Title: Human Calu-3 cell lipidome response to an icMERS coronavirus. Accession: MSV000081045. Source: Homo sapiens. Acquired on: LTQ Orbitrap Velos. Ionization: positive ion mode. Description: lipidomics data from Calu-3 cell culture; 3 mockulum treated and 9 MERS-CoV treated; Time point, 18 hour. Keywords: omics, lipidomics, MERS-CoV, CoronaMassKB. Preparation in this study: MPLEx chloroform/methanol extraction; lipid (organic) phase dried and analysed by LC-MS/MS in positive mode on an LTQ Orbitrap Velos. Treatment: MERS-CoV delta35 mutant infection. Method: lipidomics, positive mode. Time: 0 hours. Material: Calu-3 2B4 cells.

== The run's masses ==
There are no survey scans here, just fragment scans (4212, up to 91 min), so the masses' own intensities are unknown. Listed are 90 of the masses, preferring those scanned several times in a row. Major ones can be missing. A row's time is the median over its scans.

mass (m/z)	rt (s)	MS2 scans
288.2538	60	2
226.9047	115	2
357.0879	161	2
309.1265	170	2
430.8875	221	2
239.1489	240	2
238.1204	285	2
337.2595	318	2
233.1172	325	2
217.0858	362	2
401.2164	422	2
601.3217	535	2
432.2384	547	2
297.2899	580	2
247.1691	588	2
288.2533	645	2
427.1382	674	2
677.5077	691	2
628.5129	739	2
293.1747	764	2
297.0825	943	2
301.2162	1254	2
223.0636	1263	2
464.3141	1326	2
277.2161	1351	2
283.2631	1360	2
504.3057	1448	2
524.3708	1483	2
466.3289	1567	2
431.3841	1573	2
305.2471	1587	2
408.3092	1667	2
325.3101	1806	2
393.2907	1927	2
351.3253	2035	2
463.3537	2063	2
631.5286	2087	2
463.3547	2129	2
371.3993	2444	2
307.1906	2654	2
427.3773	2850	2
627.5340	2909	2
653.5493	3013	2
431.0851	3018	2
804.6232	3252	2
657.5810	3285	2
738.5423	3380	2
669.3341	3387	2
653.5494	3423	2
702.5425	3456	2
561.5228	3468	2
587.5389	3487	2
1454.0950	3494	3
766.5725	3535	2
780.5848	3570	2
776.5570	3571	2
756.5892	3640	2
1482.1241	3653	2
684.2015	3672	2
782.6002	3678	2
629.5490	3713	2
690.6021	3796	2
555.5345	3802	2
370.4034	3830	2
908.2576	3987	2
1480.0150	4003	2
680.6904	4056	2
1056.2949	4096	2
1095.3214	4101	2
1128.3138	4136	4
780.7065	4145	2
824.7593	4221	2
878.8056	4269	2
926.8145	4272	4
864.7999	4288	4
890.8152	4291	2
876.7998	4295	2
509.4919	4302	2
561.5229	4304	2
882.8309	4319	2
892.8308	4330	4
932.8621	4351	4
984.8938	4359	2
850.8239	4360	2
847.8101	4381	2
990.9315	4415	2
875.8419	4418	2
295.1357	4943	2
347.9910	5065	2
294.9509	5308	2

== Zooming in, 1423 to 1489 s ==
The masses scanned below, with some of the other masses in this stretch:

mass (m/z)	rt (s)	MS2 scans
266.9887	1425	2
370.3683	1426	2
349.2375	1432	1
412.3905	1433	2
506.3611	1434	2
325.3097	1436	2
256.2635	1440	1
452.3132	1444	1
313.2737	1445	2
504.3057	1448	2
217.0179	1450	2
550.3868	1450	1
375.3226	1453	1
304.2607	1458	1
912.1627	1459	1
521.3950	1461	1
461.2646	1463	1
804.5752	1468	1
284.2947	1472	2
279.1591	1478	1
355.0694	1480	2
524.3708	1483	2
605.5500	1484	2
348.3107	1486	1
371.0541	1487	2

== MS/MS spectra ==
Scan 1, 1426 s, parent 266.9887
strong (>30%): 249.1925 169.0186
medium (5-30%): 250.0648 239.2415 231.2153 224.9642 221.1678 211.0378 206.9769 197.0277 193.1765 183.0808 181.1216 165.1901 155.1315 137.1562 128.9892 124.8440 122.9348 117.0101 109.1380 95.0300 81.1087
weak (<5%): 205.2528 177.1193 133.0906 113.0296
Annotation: Reads as inorganic or metal-containing ion. A better scan would help confirm this. (p = 0.78)

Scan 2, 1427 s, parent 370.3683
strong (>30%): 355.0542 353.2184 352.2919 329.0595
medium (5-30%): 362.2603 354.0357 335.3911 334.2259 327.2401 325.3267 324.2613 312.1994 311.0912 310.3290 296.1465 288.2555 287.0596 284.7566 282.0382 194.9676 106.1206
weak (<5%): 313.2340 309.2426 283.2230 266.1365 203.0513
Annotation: Best ion formula, uncertain: C23H48NO2+. A better scan would help confirm this. Some main peaks are unassigned, so the spectrum may be mixed.

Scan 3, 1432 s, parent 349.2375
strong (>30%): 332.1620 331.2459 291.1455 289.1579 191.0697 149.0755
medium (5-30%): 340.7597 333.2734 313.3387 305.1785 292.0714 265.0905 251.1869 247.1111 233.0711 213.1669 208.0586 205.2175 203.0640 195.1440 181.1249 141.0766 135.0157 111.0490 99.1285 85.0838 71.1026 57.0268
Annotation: Best ion formula, uncertain: C21H33O4+. A better scan would help confirm this. Some main peaks are unassigned, so the spectrum may be mixed.

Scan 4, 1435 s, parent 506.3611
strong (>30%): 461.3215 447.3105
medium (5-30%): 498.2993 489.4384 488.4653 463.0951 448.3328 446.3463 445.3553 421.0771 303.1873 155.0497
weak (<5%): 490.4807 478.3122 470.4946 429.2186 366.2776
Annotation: The ion is C26H53NO6P+. A better scan would help confirm this.

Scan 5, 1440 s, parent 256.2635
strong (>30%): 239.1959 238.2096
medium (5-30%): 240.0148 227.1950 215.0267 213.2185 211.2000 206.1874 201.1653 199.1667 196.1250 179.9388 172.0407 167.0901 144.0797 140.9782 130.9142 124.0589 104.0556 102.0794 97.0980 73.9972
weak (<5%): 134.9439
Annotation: Best ion formula, uncertain: C16H34NO+. A better scan would help confirm this.

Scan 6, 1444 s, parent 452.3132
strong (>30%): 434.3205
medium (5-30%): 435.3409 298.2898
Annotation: The ion is C22H47NO6P+. A better scan would help confirm this. Some main peaks are unassigned, so the spectrum may be mixed.

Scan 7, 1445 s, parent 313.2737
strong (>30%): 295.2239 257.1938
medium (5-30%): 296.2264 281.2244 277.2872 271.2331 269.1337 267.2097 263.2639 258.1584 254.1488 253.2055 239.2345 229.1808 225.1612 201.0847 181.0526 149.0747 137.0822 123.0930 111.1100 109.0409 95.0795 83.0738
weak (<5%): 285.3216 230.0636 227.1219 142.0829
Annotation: The ion is C19H37O3+. A better scan would help confirm this. Some main peaks are unassigned, so the spectrum may be mixed.

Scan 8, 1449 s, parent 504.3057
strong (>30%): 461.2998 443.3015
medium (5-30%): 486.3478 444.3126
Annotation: Probably LPE 18:0, C23H48NO7P, as [M+Na]+. A better scan would help confirm this. (p = 0.89).
Fragment ions:
  461.2998 C22H47NaO6P+ (HNCO lost)

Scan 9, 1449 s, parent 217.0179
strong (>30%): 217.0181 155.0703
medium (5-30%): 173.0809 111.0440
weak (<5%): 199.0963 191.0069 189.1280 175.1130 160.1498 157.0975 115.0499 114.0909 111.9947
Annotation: Fragments with one fitting formula: 111.0440 C6H7O2+.

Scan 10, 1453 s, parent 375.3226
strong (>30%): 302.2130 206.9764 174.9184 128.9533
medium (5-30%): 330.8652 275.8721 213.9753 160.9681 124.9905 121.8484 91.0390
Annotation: The ion is C23H44NaO2+. Another ion of the same compound would help confirm this. Some main peaks are unassigned, so the spectrum may be mixed.

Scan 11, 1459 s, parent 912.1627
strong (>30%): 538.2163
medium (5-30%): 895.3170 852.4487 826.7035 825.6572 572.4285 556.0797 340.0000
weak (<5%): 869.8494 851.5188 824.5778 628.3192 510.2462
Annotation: Tentatively 3-Hydroxy-3-methylglutaryl-CoA, CC(O)(CC(=O)O)CC(=O)SCCNC(=O)CCNC(=O)C(O)C(C)(C)COP(=O)(O)OP(=O)(O)OCC1OC(n2cnc3c(N)ncnc32)C(O)C1OP(=O)(O)O (C27H44N7O20P3S, [M+H]+). (p = 0.56). Likely class: Fatty Acyls.
Ranked candidates for C27H44N7O20P3S [M+H]+:
  3-Hydroxy-3-methylglutaryl-CoA, CC(O)(CC(=O)O)CC(=O)SCCNC(=O)CCNC(=O)C(O)C(C)(C)COP(=O)(O)OP(=O)(O)OCC1OC(n2cnc3c(N)ncnc32)C(O)C1OP(=O)(O)O (0.56)
  3-Hydroxyadipyl-CoA, CC(C)(COP(=O)(O)OP(=O)(O)OCC1OC(n2cnc3c(N)ncnc32)C(O)C1OP(=O)(O)O)C(O)C(=O)NCCC(=O)NCCSC(=O)CC(O)CCC(=O)O (0.09)
  2-hydroxyadipoyl-CoA, CC(C)(COP(=O)(O)OP(=O)(O)OCC1OC(n2cnc3c(N)ncnc32)C(O)C1OP(=O)(O)O)C(O)C(=O)NCCC(=O)NCCSC(=O)C(O)CCCC(=O)O (0.04)
  CC(O)(CCC(=O)SCCNC(=O)CCNC(=O)C(O)C(C)(C)COP(=O)(O)OP(=O)(O)OCC1OC(n2cnc3c(N)ncnc32)C(O)C1OP(=O)(O)O)C(=O)O (0.04)
  not listed (0.27)

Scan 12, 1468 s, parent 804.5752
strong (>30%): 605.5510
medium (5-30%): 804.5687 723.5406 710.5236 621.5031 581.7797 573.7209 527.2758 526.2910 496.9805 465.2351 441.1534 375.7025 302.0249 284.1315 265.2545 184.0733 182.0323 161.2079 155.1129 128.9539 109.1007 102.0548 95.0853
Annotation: Likely formula C43H82NO10P ([M+H]+, ion C43H83NO10P+). (p = 0.95). Likely class: Glycerophospholipids.
Fragment ions:
  804.5687 C43H83NO10P+ precursor
  605.5510 C39H73O4+ (C4H10NO6P lost)
  184.0733 C5H15NO4P+
  109.1007 C8H13+
  102.0548 C4H8NO2+
  95.0853 C7H11+
Ranked candidates for C43H82NO10P [M+H]+:
  PT(18:0/18:1(9Z)), CCCCCCCCC=CCCCCCCCC(=O)OC(COC(=O)CCCCCCCCCCCCCCCCC)COP(=O)(O)OC(C)C(N)C(=O)O (0.19)
  CCCCCCCCC=CCCCCCCCC(=O)OC(COC(=O)CCCCCCCCCCCCCCCCC)COP(=O)(O)OCC(NC)C(=O)O (0.14)
  not listed (0.67)

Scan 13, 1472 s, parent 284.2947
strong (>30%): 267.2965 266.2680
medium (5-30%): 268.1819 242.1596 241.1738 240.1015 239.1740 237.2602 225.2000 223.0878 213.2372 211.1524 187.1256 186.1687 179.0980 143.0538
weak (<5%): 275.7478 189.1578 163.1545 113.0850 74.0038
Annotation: Best ion formula, uncertain: C18H38NO+.

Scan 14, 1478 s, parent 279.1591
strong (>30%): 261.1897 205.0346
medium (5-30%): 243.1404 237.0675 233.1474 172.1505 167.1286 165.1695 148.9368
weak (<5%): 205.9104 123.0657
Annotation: The ion is C16H23O4+. A better scan would help confirm this. Some main peaks are unassigned, so the spectrum may be mixed.

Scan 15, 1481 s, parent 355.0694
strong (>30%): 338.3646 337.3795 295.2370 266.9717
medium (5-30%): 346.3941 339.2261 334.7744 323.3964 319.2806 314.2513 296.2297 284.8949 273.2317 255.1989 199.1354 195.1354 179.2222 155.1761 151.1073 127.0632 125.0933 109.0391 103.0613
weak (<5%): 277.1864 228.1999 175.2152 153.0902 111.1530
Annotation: Reads as siloxane background ion. A better scan would help confirm this. (p = 0.93)

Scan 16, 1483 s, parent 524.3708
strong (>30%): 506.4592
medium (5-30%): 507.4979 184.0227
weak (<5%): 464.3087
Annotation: Best ion formula, uncertain: C26H55NO7P+. A better scan would help confirm this. Some main peaks are unassigned, so the spectrum may be mixed.

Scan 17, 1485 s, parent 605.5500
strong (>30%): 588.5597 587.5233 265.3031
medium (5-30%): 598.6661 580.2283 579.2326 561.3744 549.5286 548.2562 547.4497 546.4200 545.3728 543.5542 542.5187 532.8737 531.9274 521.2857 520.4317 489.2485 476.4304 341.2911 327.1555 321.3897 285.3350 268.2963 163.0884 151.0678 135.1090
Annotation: The ion is C39H73O4+. A better scan would help confirm this.

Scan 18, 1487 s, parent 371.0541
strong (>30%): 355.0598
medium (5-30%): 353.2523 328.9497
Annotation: Reads as siloxane background ion. A better scan would help confirm this. (p = 0.93)

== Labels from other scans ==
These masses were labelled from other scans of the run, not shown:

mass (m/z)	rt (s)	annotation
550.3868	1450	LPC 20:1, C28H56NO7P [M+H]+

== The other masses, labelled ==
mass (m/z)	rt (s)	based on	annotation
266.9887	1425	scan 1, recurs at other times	probably an inorganic or metal-containing ion (perhaps background, or a peak's tail)
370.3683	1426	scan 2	tentatively C23H48NO2+ (the spectrum may be mixed)
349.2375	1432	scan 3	tentatively C21H33O4+ (the spectrum may be mixed)
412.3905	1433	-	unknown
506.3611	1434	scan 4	probably C26H53NO6P+
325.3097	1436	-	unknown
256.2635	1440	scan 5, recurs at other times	tentatively C16H34NO+ (perhaps background, or a peak's tail)
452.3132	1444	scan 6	probably C22H47NO6P+ (the spectrum may be mixed)
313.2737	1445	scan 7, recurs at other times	probably C19H37O3+ (the spectrum may be mixed) (perhaps background, or a peak's tail)
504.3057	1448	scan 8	likely LPE 18:0, C23H48NO7P [M+Na]+
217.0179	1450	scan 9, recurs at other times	unknown (perhaps background, or a peak's tail)
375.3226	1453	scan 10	probably C23H44NaO2+ (the spectrum may be mixed)
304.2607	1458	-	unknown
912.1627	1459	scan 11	tentatively 3-Hydroxy-3-methylglutaryl-CoA, C27H44N7O20P3S [M+H]+
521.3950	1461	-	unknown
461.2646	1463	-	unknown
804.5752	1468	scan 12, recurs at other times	probably C43H82NO10P [M+H]+ (perhaps background, or a peak's tail)
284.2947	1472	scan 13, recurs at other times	tentatively C18H38NO+ (perhaps background, or a peak's tail)
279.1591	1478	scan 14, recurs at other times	probably C16H23O4+ (the spectrum may be mixed) (perhaps background, or a peak's tail)
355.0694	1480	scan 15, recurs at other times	probably a siloxane background ion (perhaps background, or a peak's tail)
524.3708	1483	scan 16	tentatively C26H55NO7P+ (the spectrum may be mixed)
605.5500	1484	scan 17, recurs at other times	probably C39H73O4+ (perhaps background, or a peak's tail)
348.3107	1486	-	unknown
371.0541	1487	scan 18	probably a siloxane background ion